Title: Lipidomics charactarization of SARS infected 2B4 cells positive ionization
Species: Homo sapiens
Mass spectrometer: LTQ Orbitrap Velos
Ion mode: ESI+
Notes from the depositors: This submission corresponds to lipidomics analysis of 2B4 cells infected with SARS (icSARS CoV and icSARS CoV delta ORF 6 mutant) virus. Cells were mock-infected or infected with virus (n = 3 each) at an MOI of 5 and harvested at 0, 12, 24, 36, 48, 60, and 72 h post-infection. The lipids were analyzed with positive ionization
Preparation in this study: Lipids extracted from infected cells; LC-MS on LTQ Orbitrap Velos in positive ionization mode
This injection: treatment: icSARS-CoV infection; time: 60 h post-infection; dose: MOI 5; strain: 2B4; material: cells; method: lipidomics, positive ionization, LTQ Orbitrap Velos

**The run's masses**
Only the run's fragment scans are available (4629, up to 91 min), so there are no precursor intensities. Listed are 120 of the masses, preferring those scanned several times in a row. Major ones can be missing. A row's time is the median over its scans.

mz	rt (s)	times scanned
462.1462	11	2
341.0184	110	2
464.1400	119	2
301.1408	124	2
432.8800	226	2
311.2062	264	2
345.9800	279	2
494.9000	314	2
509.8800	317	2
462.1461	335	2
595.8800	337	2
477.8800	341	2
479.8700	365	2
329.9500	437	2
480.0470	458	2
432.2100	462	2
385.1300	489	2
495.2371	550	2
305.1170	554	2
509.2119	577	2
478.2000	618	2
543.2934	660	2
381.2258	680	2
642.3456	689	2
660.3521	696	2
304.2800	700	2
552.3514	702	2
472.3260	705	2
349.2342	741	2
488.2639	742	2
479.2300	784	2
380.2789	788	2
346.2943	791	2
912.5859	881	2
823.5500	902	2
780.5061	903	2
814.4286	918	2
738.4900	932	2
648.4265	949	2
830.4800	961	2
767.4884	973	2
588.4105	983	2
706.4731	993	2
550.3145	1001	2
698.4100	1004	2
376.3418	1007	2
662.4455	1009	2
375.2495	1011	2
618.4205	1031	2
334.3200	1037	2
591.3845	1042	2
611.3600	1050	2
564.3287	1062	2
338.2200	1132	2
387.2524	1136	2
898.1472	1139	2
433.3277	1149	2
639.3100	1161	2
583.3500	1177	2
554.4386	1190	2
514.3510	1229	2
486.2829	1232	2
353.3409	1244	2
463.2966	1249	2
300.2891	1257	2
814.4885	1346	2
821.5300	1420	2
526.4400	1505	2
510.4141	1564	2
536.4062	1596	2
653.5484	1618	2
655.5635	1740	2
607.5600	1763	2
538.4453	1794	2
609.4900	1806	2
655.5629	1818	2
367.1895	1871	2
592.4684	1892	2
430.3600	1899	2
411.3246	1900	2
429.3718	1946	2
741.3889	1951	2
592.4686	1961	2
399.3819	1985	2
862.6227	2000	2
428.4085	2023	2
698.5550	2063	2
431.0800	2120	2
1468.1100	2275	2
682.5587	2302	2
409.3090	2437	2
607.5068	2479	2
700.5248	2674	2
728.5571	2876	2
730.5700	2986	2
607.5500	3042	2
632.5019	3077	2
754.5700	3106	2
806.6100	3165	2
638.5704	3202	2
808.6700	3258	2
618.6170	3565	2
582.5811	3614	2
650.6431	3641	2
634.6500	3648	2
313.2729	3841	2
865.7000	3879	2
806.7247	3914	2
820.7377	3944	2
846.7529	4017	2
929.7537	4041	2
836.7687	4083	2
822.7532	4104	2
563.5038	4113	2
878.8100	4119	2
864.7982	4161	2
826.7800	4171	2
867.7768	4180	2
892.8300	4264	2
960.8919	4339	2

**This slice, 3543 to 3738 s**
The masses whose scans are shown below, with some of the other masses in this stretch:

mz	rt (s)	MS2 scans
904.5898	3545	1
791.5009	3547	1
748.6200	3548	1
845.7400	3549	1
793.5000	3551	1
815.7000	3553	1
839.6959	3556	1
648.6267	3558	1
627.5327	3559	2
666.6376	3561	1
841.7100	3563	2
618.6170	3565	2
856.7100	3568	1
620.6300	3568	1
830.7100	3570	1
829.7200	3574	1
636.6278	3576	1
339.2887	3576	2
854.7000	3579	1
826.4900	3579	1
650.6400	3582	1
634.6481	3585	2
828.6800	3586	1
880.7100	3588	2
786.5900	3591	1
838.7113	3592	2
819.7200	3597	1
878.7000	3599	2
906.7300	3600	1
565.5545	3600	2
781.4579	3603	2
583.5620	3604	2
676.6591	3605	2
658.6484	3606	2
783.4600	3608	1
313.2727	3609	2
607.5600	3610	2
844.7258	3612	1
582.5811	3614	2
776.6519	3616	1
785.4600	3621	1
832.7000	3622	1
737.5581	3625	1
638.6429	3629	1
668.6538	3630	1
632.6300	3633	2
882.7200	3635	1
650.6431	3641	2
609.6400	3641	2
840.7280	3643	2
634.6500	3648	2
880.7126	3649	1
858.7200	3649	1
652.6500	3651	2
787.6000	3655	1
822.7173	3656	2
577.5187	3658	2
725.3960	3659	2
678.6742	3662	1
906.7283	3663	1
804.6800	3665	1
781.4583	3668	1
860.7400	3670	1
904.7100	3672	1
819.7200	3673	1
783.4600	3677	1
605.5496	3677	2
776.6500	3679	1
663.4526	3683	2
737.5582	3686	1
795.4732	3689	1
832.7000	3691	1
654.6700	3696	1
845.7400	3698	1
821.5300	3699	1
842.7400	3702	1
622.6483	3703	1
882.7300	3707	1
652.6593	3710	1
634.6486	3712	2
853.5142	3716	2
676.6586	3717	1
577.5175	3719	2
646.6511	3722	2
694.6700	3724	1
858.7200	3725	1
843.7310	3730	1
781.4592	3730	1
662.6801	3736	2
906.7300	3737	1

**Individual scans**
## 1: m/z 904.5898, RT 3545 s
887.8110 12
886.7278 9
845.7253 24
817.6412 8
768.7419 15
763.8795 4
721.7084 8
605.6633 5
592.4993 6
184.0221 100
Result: Tentatively the lipid PI 38:4 (C47H83O13P, [M+NH4]+).

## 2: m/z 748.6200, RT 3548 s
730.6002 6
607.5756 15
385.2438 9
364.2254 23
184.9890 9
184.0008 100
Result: Tentatively the lipid PC O-34:0 (C42H86NO7P, [M+H]+).
Peaks:
m/z 184.0008 C3H7NO6P+

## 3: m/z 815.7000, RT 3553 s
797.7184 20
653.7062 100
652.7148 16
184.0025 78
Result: Best ion formula, uncertain: C47H96N2O6P+. A better scan would help confirm this.

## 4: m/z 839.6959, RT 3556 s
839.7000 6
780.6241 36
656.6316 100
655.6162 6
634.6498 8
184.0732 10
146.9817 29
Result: Ion C47H97N2NaO6P+, likely [M+Na]+ of C47H97N2O6P; structure open.
Peaks:
m/z 839.7000 C47H97N2NaO6P+ precursor
m/z 780.6241 C44H88NNaO6P+ (loss of C3H9N)
m/z 634.6498 C42H84NO2+
m/z 146.9817 C2H5NaO4P+

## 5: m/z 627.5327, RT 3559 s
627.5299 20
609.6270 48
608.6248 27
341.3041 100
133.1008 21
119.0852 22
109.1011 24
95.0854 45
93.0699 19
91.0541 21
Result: Best ion formula, uncertain: C41H71O4+.
Peaks:
m/z 627.5299 C41H71O4+ precursor
m/z 341.3041 C21H41O3+
m/z 133.1008 C10H13+
m/z 119.0852 C9H11+
m/z 109.1011 C8H13+
m/z 95.0854 C7H11+
m/z 93.0699 C7H9+
m/z 91.0541 C7H7+

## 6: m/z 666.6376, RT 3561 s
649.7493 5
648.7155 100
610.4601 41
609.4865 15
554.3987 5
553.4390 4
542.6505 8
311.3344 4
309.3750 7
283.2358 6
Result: Best ion formula, uncertain: C42H84NO4+. Much of the strong signal is not assigned to this ion.

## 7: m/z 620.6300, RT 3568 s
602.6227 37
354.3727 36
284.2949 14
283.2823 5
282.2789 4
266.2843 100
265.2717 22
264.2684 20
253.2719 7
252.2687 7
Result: Ion C41H82NO2+, likely [M+H]+ of C41H81NO2; structure open.
Peaks:
m/z 602.6227 C41H80NO+ (loss of H2O)
m/z 354.3727 C23H48NO+
m/z 284.2949 C18H38NO+
m/z 282.2789 C18H36NO+
m/z 266.2843 C18H36N+
m/z 264.2684 C18H34N+
m/z 252.2687 C17H34N+
Possible structures for C41H81NO2 [M+H]+ (probability):
CCCCCCCCCCCCCC=CC(O)C(C)NC(=O)CCCCCCCCCCCCCCCCCCCCCC (in silico) (15%)
not listed (85%)

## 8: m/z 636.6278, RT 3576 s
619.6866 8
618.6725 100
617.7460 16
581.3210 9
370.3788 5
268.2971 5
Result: Composition C41H82NO3+; not identified further. A better scan would help confirm this.

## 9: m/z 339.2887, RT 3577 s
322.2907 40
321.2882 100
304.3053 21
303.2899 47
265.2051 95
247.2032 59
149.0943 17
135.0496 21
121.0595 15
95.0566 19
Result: Composition C21H39O3+; not identified further. A better scan would help confirm this. Much of the strong signal is not assigned to this ion.

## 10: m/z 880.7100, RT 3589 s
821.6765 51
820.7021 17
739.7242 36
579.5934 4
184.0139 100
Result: Composition C52H99NO7P+; not identified further. Class: Glycerophospholipids. A better scan would help confirm this.
Peaks:
m/z 821.6765 C50H94O6P+ (loss of C2H5NO)

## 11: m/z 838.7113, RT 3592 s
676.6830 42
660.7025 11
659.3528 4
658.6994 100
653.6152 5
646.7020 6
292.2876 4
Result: Composition C50H96NO8+; not identified further. A better scan would help confirm this.

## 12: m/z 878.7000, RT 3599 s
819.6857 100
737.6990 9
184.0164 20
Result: Ion C52H97NO7P+, likely [M+H]+ of C52H96NO7P; structure open. A better scan would help confirm this.
Peaks:
m/z 819.6857 C50H94NO5P+•
m/z 184.0164 C7H7NO3P+

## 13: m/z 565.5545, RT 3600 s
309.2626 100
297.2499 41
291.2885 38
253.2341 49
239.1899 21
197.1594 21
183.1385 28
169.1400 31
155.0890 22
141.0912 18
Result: Best ion formula, uncertain: C37H73O3+. Another ion of the same compound would help confirm this. Much of the strong signal is not assigned to this ion.

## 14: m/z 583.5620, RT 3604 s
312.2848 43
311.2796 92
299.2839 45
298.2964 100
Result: Best ion formula, uncertain: C37H75O4+. A better scan would help confirm this.

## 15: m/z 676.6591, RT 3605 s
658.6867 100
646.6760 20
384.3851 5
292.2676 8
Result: Best ion formula, uncertain: C44H86NO3+. Much of the strong signal is not assigned to this ion.

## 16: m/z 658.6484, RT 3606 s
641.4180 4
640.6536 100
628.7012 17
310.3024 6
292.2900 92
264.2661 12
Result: Composition C44H84NO2+; not identified further. A better scan would help confirm this. Much of the strong signal is not assigned to this ion.

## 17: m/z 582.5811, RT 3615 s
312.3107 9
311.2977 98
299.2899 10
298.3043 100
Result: Composition C37H76NO3+; not identified further. A better scan would help confirm this.

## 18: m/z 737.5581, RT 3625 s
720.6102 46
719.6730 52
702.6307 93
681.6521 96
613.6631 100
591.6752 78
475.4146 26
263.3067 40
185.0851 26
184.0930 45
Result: Best ion formula, uncertain: C42H78N2O6P+. A better scan would help confirm this. Much of the strong signal is not assigned to this ion.

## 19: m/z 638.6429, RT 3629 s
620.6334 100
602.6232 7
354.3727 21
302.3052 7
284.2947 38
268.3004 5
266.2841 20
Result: Likely the lipid Cer 41:0;O2 (C41H83NO3, [M+H]+).
Peaks:
m/z 620.6334 C41H82NO2+ (loss of H2O)
m/z 602.6232 C41H80NO+ (loss of 2 H2O)
m/z 354.3727 C23H48NO+
m/z 302.3052 C18H40NO2+
m/z 284.2947 C18H38NO+
m/z 268.3004 C18H38N+
m/z 266.2841 C18H36N+

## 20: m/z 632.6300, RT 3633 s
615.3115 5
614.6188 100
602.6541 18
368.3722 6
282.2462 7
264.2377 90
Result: Best ion formula, uncertain: C42H82NO2+. A better scan would help confirm this. Much of the strong signal is not assigned to this ion.

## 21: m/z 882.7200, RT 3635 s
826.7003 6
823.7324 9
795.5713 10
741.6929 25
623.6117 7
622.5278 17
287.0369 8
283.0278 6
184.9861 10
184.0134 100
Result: Best ion formula, uncertain: C52H99NO7P+. The selected precursor is its M+2 isotope peak.

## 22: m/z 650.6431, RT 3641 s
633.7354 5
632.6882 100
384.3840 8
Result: Best ion formula, uncertain: C42H84NO3+. Much of the strong signal is not assigned to this ion.

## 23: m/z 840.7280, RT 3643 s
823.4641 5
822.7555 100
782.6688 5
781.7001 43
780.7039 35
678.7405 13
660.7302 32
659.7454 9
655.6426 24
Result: Best ion formula, uncertain: C50H98NO8+. A better scan would help confirm this. Much of the strong signal is not assigned to this ion.

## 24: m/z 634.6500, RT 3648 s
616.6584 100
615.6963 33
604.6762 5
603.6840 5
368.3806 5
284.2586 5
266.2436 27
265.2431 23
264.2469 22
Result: Best ion formula, uncertain: C42H84NO2+. A better scan would help confirm this. Much of the strong signal is not assigned to this ion.

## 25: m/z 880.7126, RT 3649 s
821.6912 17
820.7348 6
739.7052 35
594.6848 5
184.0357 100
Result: Best ion formula, uncertain: C52H99NO7P+. A better scan would help confirm this.

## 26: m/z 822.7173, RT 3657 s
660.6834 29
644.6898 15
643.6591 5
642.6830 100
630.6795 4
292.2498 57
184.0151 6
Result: Composition C50H96NO7+; not identified further. A better scan would help confirm this.

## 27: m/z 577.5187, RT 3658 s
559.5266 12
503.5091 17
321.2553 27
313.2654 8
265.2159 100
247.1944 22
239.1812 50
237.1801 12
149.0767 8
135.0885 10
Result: Composition C37H69O4+; not identified further. A better scan would help confirm this.

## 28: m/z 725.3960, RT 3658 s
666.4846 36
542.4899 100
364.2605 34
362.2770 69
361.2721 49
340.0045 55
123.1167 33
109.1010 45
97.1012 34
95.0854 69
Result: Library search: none. No formula scored well. Low-mass fragments fit 123.1167 C9H15+, 109.1010 C8H13+, 97.1012 C7H13+, 95.0854 C7H11+.

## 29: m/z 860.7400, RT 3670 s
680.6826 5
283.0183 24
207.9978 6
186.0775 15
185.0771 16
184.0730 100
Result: ether phosphatidylcholine; PC O-42:0; C50H102NO7P; [M+H]+.
Peaks:
m/z 184.0730 C5H15NO4P+

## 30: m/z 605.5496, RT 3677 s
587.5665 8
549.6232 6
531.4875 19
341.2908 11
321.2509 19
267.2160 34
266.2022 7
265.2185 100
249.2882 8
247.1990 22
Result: Composition C39H73O4+; not identified further. A better scan would help confirm this.

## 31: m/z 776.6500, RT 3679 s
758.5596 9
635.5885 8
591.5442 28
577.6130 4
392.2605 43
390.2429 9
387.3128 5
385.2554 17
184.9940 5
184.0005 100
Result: Likely the lipid PC O-36:0 (C44H90NO7P, [M+H]+). A better scan would help confirm this.
Peaks:
m/z 184.0005 C3H7NO6P+

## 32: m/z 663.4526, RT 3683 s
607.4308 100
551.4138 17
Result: Composition C42H64O4P+; not identified further. A better scan would help confirm this.

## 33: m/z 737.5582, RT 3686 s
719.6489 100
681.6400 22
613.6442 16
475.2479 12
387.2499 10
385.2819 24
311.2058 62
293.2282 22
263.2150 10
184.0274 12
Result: Best ion formula, uncertain: C42H78N2O6P+. A better scan would help confirm this. Much of the strong signal is not assigned to this ion.

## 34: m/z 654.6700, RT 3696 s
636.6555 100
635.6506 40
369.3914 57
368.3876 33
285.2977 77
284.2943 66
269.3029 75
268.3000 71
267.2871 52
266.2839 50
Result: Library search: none. No formula scored well.

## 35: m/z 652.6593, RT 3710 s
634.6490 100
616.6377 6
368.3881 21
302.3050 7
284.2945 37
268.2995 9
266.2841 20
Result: [M+H]+ of Cer 42:0;O2, C42H85NO3; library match, given at the level the spectrum supports.
Peaks:
m/z 634.6490 C42H84NO2+ (loss of H2O)
m/z 616.6377 C42H82NO+ (loss of 2 H2O)
m/z 368.3881 C24H50NO+
m/z 302.3050 C18H40NO2+
m/z 284.2945 C18H38NO+
m/z 268.2995 C18H38N+
m/z 266.2841 C18H36N+

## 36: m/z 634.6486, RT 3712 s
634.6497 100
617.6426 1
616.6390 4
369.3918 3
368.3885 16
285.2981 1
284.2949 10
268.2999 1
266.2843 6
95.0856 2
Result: Elutes with scan 35, and together they fit one molecule, C42H85NO3, as [M+H]+ there and [M+H-H2O]+ here. The ion is then C42H84NO2+.
Peaks:
m/z 634.6497 C42H84NO2+ precursor
m/z 616.6390 C42H82NO+ (loss of H2O)
m/z 368.3885 C24H50NO+
m/z 284.2949 C18H38NO+
m/z 268.2999 C18H38N+
m/z 266.2843 C18H36N+
m/z 95.0856 C7H11+

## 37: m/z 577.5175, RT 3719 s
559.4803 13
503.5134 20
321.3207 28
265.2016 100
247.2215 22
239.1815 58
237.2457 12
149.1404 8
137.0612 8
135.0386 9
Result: Composition C37H69O4+; not identified further. A better scan would help confirm this.

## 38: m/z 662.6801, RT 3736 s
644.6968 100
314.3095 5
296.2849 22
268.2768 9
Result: Composition C44H88NO2+; not identified further. A better scan would help confirm this. Much of the strong signal is not assigned to this ion.

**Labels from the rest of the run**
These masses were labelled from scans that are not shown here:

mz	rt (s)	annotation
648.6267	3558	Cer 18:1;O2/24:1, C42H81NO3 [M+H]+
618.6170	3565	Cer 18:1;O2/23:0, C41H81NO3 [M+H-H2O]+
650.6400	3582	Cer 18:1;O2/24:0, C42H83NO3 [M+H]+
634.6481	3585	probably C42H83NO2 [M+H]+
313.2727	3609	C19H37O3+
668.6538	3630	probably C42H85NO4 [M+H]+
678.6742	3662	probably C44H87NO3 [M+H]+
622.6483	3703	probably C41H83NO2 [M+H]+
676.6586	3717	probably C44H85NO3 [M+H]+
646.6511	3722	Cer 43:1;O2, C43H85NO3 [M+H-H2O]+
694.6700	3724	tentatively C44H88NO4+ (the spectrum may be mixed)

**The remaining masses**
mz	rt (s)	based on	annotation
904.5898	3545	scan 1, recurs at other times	tentatively PI 38:4, C47H83O13P [M+NH4]+ (perhaps background, or a peak's tail)
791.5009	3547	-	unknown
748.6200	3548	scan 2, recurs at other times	tentatively PC O-34:0, C42H86NO7P [M+H]+ (perhaps background, or a peak's tail)
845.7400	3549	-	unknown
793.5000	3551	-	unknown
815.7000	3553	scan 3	tentatively C47H96N2O6P+
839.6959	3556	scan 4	probably C47H97N2O6P [M+Na]+
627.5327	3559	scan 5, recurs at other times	tentatively C41H71O4+ (perhaps background, or a peak's tail)
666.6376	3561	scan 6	tentatively C42H84NO4+ (the spectrum may be mixed)
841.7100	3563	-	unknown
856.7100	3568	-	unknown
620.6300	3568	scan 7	probably C41H81NO2 [M+H]+
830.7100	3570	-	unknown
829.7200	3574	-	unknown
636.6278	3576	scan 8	probably C41H82NO3+
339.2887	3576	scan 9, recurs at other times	probably C21H39O3+ (the spectrum may be mixed) (perhaps background, or a peak's tail)
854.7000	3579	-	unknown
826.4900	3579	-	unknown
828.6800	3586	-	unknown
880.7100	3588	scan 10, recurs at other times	probably C52H99NO7P+ (perhaps background, or a peak's tail)
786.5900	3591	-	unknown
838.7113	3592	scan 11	probably C50H96NO8+
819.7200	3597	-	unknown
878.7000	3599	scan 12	probably C52H96NO7P [M+H]+
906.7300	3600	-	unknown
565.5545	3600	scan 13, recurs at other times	tentatively C37H73O3+ (the spectrum may be mixed) (perhaps background, or a peak's tail)
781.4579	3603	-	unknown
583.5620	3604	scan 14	tentatively C37H75O4+
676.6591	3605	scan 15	tentatively C44H86NO3+ (the spectrum may be mixed)
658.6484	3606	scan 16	probably C44H84NO2+ (the spectrum may be mixed)
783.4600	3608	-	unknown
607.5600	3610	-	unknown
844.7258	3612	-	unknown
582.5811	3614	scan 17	probably C37H76NO3+
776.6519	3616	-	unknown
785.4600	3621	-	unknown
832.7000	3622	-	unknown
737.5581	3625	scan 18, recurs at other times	tentatively C42H78N2O6P+ (the spectrum may be mixed) (perhaps background, or a peak's tail)
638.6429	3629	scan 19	likely Cer 41:0;O2, C41H83NO3 [M+H]+
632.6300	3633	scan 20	tentatively C42H82NO2+ (the spectrum may be mixed)
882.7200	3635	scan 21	perhaps an isotope peak of C52H99NO7P+
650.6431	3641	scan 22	tentatively C42H84NO3+ (the spectrum may be mixed)
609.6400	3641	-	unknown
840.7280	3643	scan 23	tentatively C50H98NO8+ (the spectrum may be mixed)
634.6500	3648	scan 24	tentatively C42H84NO2+ (the spectrum may be mixed)
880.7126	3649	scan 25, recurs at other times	tentatively C52H99NO7P+ (perhaps background, or a peak's tail)
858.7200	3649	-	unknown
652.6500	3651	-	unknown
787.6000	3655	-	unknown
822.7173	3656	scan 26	probably C50H96NO7+
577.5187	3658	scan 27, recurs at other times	probably C37H69O4+ (perhaps background, or a peak's tail)
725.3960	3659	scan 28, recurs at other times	unknown (perhaps background, or a peak's tail)
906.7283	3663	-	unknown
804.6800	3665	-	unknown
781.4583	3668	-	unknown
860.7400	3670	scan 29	PC O-42:0, C50H102NO7P [M+H]+
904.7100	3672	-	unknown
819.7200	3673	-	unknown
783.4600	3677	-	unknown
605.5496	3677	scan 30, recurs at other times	probably C39H73O4+ (perhaps background, or a peak's tail)
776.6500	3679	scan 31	likely PC O-36:0, C44H90NO7P [M+H]+
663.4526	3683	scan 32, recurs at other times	probably C42H64O4P+ (perhaps background, or a peak's tail)
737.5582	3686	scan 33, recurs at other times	tentatively C42H78N2O6P+ (the spectrum may be mixed) (perhaps background, or a peak's tail)
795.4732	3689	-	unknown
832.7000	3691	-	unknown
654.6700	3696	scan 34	unknown
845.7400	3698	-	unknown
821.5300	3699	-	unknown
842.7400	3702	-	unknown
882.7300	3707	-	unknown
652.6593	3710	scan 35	putatively Cer 42:0;O2, C42H85NO3 [M+H]+
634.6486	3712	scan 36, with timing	probably [M+H-H2O]+ of the molecule that gives 652.6593 (putatively Cer 42:0;O2)
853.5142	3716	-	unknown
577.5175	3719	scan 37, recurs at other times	probably C37H69O4+ (perhaps background, or a peak's tail)
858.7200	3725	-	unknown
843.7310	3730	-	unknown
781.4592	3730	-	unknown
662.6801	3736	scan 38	probably C44H88NO2+ (the spectrum may be mixed)
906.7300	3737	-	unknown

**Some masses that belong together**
- At 3710 s, 2 masses probably come from one molecule, putatively Cer 42:0;O2 (C42H85NO3): 652.6593 [M+H]+ and 634.6486 [M+H-H2O]+.